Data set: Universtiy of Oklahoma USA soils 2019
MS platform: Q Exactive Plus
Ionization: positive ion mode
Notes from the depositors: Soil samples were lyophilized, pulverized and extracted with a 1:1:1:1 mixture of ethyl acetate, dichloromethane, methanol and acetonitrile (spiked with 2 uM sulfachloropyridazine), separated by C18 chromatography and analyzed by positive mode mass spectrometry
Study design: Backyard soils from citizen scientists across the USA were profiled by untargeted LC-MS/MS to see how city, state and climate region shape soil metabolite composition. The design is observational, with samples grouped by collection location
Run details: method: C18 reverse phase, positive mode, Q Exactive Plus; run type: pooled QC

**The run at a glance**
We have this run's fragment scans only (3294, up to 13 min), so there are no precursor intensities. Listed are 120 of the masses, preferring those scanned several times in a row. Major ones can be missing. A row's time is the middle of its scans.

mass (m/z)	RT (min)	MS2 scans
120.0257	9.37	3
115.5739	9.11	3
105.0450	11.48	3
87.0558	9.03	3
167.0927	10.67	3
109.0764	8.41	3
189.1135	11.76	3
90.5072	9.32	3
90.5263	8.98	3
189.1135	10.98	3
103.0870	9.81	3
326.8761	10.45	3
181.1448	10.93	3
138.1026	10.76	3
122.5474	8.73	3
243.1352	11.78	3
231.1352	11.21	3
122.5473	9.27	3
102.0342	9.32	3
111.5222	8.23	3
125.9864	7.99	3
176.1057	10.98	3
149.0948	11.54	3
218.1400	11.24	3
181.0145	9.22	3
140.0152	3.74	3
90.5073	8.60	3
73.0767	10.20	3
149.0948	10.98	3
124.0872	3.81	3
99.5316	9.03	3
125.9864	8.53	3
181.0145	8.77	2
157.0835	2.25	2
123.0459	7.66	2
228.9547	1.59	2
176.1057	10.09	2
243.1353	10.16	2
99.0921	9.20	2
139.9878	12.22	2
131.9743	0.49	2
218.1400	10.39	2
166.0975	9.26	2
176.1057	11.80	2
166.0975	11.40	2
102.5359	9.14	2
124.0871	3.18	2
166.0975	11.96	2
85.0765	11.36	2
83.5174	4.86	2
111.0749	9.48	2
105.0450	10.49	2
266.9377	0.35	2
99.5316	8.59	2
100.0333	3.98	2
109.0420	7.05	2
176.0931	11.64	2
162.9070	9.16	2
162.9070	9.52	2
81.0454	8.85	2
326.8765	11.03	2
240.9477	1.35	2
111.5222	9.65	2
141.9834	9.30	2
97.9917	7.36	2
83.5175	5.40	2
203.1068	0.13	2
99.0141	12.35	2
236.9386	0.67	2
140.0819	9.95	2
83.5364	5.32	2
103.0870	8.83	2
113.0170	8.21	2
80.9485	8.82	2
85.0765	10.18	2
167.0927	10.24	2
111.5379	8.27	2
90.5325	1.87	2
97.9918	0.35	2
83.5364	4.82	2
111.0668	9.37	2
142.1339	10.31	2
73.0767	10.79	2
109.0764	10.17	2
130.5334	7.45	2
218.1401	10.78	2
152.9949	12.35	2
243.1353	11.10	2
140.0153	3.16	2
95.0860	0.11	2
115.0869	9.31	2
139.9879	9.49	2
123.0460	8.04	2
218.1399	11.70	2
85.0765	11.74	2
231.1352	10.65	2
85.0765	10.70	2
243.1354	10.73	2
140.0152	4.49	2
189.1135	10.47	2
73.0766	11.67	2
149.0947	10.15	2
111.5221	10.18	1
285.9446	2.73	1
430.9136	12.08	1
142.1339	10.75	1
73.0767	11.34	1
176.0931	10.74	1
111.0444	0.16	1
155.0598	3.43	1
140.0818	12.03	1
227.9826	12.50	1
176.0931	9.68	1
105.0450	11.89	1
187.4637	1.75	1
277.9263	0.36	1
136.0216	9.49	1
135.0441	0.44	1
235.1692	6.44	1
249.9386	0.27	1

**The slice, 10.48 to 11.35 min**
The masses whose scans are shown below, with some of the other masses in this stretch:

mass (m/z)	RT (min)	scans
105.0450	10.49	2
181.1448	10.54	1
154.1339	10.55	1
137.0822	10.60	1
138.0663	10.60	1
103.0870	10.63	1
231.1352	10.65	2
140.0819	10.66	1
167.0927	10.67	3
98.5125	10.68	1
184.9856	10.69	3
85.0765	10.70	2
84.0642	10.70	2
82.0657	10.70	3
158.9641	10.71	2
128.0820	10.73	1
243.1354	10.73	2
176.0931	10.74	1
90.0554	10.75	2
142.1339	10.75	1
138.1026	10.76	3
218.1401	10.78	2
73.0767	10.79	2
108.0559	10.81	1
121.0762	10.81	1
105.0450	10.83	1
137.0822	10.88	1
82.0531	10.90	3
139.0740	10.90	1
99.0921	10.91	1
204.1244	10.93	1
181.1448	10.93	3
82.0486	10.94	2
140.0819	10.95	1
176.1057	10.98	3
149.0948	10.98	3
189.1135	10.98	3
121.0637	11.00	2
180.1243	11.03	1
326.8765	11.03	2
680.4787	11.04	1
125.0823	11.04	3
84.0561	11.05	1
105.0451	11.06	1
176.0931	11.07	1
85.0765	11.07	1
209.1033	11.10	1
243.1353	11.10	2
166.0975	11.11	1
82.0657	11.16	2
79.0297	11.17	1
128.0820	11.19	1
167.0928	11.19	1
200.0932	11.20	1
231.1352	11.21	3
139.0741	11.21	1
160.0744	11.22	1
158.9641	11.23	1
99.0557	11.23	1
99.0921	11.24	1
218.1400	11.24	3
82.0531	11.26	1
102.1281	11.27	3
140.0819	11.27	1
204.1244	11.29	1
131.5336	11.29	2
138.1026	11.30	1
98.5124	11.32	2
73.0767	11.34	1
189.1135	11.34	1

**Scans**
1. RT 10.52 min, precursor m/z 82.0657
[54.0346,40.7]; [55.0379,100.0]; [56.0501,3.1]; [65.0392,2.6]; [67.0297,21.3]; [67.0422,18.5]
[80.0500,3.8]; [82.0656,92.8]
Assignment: Likely formula C5H7N ([M+H]+, ion C5H8N+).

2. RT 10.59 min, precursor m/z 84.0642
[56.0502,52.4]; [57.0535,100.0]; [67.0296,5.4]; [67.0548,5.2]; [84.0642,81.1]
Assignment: Neutral losses: HCN to 57.0535.

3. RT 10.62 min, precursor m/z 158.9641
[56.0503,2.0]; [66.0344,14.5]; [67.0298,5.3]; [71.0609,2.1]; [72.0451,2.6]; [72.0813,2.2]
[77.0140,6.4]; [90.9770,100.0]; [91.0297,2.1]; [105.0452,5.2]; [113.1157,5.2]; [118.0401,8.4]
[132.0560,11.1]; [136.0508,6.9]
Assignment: No confident match or formula.

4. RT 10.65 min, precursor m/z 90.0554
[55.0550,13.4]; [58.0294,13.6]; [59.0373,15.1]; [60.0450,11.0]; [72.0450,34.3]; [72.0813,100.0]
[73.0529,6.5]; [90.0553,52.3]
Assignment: Ion formula probably C3H8NO2+.

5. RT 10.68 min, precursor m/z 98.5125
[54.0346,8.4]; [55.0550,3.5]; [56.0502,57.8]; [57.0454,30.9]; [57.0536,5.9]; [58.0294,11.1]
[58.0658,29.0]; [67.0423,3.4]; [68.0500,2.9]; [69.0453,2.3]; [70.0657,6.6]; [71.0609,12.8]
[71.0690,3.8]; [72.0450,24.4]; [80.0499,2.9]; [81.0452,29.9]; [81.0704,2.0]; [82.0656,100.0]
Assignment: Not annotated.

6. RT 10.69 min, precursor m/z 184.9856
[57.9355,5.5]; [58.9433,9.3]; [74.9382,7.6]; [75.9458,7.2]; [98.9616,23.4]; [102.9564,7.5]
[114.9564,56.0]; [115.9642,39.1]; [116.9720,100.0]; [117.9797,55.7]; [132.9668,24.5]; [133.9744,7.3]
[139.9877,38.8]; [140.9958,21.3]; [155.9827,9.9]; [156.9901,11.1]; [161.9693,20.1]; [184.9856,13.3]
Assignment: Likely inorganic or metal-containing ion. Estimated probability 0.80.

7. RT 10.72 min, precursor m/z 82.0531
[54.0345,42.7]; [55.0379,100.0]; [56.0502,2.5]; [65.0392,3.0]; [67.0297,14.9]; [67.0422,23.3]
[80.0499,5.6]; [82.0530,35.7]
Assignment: Low-mass fragments fit 67.0297 C3H3N2+, 54.0345 C3H4N+.

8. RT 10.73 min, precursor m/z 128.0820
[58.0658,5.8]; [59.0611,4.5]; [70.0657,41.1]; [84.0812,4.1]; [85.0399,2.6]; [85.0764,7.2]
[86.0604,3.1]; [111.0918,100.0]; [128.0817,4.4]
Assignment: Ion formula probably C5H10N3O+. Much of the strong signal is not assigned to this ion.

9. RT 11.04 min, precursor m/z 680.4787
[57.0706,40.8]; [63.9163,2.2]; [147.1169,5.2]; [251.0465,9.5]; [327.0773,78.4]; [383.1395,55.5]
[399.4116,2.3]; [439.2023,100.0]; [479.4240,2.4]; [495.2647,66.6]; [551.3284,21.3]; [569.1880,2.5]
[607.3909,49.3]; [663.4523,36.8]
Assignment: Likely Tris(2,4-di-tert-butylphenyl)phosphate, CC(C)(C)c1ccc(OP(=O)(Oc2ccc(C(C)(C)C)cc2C(C)(C)C)Oc2ccc(C(C)(C)C)cc2C(C)(C)C)c(C(C)(C)C)c1 (C42H63O4P, [M+NH4]+). Estimated probability 0.82. Likely class: Organic phosphoric acids and derivatives.
Peak assignments: 57.0706 C4H9+ from *C(C)(C)C; 147.1169 C11H15+; 251.0465 C12H12O4P+; 327.0773 C18H16O4P+; 439.2023 C26H32O4P+; 495.2647 C30H40O4P+; 551.3284 C34H48O4P+; 607.3909 C38H56O4P+; 663.4523 C42H64O4P+
Ranked candidates for C42H63O4P [M+NH4]+: Tris(2,4-di-tert-butylphenyl)phosphate, CC(C)(C)c1ccc(OP(=O)(Oc2ccc(C(C)(C)C)cc2C(C)(C)C)Oc2ccc(C(C)(C)C)cc2C(C)(C)C)c(C(C)(C)C)c1, p=0.82; something else, p=0.18

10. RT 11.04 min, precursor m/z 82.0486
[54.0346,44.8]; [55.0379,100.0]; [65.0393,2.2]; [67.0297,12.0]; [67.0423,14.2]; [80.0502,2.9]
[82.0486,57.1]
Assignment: Neutral losses: HCN to 55.0379.

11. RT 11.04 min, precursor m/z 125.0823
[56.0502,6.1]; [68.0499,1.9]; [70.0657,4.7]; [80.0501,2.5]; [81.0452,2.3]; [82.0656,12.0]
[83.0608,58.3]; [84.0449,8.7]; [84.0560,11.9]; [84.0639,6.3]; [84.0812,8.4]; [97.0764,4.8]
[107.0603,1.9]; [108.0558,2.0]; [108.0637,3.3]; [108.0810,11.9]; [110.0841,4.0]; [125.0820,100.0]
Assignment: Candidate ion formulas, none certain: C5H9N4+ 0.69. If right, neutral C5H8N4, [M+H]+. Assuming C5H9N4+: fragment formulas: 84.0560 C3H6N3+, 83.0608 C4H7N2+, 70.0657 C4H8N+, 56.0502 C3H6N+.

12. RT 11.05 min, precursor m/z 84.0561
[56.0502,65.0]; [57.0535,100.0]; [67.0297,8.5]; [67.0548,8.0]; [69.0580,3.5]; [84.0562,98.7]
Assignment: Low-mass fragments fit 67.0548 C5H7+, 67.0297 C3H3N2+, 56.0502 C3H6N+.

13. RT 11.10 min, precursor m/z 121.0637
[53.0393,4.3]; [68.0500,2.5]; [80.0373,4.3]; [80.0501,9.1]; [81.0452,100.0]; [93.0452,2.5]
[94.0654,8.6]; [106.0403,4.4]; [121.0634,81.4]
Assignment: Low-mass fragments fit 81.0452 C4H5N2+, 80.0501 C5H6N+.

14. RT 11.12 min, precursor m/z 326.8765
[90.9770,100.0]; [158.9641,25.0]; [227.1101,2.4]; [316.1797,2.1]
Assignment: Likely salt cluster ion: C2H6O6Cl2Na4K+. Estimated probability 0.96.

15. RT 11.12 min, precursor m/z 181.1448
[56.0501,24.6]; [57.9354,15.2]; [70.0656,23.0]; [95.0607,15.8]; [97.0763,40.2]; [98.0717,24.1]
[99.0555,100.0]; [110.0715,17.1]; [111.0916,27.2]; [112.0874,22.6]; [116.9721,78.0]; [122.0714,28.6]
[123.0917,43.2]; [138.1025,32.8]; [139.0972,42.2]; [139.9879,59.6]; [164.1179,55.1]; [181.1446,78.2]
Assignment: Ion formula probably C9H17N4+. Estimated probability 0.68.
Peak assignments: 56.0501 C3H6N+; 70.0656 C4H8N+; 95.0607 C5H7N2+; 97.0763 C5H9N2+; 98.0717 C4H8N3+; 110.0715 C5H8N3+; 111.0916 C6H11N2+; 112.0874 C5H10N3+; 122.0714 C6H8N3+; 123.0917 C7H11N2+; 138.1025 C7H12N3+; 139.0972 C6H11N4+; 164.1179 C9H14N3+; 181.1446 precursor

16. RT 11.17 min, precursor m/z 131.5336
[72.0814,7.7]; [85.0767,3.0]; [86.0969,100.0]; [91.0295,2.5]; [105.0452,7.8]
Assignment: Unknown.

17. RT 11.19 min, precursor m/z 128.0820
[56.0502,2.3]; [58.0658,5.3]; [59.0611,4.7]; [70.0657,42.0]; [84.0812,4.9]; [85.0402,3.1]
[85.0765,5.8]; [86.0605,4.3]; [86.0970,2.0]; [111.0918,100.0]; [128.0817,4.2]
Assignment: Ion formula probably C5H10N3O+. Much of the strong signal is not assigned to this ion.

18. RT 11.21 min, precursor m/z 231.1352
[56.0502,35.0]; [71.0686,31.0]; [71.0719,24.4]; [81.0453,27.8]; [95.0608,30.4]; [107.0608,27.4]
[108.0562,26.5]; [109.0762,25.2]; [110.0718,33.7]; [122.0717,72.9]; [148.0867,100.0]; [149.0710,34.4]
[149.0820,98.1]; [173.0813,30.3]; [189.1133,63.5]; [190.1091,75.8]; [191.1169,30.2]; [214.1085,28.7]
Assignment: Neutral losses: NH3 to 214.1085. Candidate ion formulas, none certain: C11H15N6+ 0.70. Assuming C11H15N6+: fragment formulas: 214.1085 C11H12N5+, 190.1091 C9H12N5+, 189.1133 C10H13N4+, 149.0820 C7H9N4+, 148.0867 C8H10N3+, 122.0717 C6H8N3+, 110.0718 C5H8N3+, 109.0762 C6H9N2+, 108.0562 C5H6N3+, 107.0608 C6H7N2+, 95.0608 C5H7N2+, 81.0453 C4H5N2+, 56.0502 C3H6N+.

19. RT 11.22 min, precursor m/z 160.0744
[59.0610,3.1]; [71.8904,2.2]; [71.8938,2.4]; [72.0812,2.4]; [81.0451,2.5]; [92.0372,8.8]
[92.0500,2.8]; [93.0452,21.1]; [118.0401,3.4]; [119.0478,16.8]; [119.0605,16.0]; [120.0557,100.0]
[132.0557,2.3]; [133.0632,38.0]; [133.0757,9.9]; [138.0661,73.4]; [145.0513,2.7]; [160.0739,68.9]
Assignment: Neutral losses: HCN to 133.0632. Low-mass fragments fit 120.0557 C6H6N3+, 119.0605 C7H7N2+, 93.0452 C5H5N2+.

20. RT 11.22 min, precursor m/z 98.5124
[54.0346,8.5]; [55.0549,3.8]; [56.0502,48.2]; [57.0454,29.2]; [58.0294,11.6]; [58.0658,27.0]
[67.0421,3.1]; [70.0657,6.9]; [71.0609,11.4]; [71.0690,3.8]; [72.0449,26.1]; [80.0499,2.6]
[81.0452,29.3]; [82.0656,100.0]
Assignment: No confident match or formula.

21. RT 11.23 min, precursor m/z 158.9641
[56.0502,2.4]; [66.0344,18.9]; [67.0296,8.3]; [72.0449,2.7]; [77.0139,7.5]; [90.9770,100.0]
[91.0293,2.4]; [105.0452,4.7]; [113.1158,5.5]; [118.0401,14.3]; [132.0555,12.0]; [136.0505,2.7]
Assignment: Not annotated.

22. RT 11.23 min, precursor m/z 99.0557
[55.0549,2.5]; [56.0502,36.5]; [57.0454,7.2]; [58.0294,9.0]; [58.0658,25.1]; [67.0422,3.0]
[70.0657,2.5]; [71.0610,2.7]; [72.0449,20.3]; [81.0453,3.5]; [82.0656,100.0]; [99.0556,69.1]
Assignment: Likely formula C4H6N2O ([M+H]+, ion C4H7N2O+).

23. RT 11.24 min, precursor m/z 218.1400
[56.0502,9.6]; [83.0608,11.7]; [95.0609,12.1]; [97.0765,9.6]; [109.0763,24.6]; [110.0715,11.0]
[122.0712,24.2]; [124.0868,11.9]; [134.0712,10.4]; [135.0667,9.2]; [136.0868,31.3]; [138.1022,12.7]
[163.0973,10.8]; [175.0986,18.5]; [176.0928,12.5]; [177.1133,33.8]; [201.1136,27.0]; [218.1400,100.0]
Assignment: Ion formula C11H16N5+; adduct and structure open. This scan alone may not settle the call. Estimated probability 0.92.
Peak assignments: 56.0502 C3H6N+; 83.0608 C4H7N2+; 95.0609 C5H7N2+; 97.0765 C5H9N2+; 109.0763 C6H9N2+; 110.0715 C5H8N3+; 122.0712 C6H8N3+; 124.0868 C6H10N3+; 134.0712 C7H8N3+; 135.0667 C6H7N4+; 136.0868 C7H10N3+; 138.1022 C7H12N3+; 163.0973 C8H11N4+; 175.0986 C9H11N4+; 176.0928 C8H10N5+; 201.1136 C11H13N4+; 218.1400 precursor

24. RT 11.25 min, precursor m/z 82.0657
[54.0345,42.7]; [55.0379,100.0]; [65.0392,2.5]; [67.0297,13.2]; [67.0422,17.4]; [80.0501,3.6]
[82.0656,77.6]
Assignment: Likely formula C5H7N ([M+H]+, ion C5H8N+).

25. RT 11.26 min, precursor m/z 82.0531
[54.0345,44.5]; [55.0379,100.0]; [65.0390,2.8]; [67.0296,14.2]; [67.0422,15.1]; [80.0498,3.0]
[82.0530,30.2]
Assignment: Low-mass fragments fit 67.0296 C3H3N2+, 54.0345 C3H4N+.

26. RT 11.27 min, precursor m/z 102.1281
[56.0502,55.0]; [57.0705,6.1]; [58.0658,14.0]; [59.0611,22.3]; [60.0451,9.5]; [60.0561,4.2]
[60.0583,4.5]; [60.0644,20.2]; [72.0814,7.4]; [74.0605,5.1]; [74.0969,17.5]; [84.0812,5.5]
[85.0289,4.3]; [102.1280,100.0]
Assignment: Ion formula C6H16N+; adduct and structure open.

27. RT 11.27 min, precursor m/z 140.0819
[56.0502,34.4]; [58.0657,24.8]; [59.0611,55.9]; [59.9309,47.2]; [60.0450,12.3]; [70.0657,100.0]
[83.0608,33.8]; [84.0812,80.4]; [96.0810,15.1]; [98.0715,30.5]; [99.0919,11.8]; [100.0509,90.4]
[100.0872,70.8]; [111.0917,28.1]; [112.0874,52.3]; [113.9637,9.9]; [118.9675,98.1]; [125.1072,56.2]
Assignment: Ion formula probably C6H10N3O+. Estimated probability 0.81.
Peak assignments: 56.0502 C3H6N+; 58.0657 C3H8N+; 59.0611 C2H7N2+; 60.0450 C2H6NO+; 70.0657 C4H8N+; 83.0608 C4H7N2+; 84.0812 C5H10N+; 98.0715 C4H8N3+; 100.0509 C3H6N3O+; 112.0874 C5H10N3+

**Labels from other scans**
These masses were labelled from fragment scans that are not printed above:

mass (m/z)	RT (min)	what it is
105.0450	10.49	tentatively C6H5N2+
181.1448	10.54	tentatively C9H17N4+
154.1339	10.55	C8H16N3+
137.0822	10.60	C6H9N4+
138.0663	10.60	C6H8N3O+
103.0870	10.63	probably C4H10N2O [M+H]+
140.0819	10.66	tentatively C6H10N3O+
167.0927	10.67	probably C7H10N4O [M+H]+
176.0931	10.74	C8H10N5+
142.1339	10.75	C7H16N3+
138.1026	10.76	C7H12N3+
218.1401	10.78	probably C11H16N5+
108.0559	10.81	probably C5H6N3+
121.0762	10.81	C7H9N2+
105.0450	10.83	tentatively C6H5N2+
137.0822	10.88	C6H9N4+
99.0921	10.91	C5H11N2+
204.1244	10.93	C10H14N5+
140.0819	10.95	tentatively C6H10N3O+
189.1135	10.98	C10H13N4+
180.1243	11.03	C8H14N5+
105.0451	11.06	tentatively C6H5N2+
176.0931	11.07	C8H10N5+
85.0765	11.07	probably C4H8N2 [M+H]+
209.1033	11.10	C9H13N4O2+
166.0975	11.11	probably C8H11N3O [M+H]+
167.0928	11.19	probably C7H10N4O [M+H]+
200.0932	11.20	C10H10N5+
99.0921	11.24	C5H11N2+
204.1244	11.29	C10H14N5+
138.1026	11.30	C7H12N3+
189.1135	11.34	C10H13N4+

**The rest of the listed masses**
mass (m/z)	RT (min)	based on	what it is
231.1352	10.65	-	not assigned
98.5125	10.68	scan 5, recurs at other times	not assigned (perhaps background, or a peak's tail)
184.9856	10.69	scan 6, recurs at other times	probably an inorganic or metal-containing ion (perhaps background, or a peak's tail)
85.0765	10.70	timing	probably [M+H-H2O]+ of the molecule that gives 103.0870 (C4H10N2O)
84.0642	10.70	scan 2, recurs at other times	not assigned (perhaps background, or a peak's tail)
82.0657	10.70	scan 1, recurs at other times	probably C5H7N [M+H]+ (perhaps background, or a peak's tail)
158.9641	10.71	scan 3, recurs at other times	not assigned (perhaps background, or a peak's tail)
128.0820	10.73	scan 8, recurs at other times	tentatively C5H10N3O+ (the spectrum may be mixed) (perhaps background, or a peak's tail)
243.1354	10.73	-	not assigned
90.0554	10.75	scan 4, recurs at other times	tentatively C3H8NO2+ (perhaps background, or a peak's tail)
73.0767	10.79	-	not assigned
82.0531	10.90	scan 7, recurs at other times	not assigned (perhaps background, or a peak's tail)
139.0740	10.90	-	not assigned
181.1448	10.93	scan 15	tentatively C9H17N4+
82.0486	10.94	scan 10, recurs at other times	not assigned (perhaps background, or a peak's tail)
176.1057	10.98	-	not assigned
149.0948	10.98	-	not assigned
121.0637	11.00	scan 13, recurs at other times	not assigned (perhaps background, or a peak's tail)
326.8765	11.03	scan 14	probably a salt cluster ion
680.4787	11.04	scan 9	likely Tris(2,4-di-tert-butylphenyl)phosphate, C42H63O4P [M+NH4]+, usually a lab contaminant
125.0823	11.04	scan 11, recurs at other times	not assigned (perhaps background, or a peak's tail)
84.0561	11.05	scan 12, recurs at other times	not assigned (perhaps background, or a peak's tail)
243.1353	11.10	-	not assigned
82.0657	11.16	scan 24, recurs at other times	probably C5H7N [M+H]+ (perhaps background, or a peak's tail)
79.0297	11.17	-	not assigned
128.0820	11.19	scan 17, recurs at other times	tentatively C5H10N3O+ (the spectrum may be mixed) (perhaps background, or a peak's tail)
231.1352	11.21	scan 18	not assigned
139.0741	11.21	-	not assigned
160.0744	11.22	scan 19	not assigned
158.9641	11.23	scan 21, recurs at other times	not assigned (perhaps background, or a peak's tail)
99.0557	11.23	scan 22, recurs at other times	probably C4H6N2O [M+H]+ (perhaps background, or a peak's tail)
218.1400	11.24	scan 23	probably C11H16N5+
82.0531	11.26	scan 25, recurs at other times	not assigned (perhaps background, or a peak's tail)
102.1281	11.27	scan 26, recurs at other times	probably C6H16N+ (perhaps background, or a peak's tail)
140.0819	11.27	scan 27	tentatively C6H10N3O+
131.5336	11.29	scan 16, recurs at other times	not assigned (perhaps background, or a peak's tail)
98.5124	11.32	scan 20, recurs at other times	not assigned (perhaps background, or a peak's tail)
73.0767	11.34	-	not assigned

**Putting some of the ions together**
- At 10.63 min, 2 masses probably come from one molecule, C4H10N2O: 103.0870 [M+H]+ and 85.0765 [M+H-H2O]+.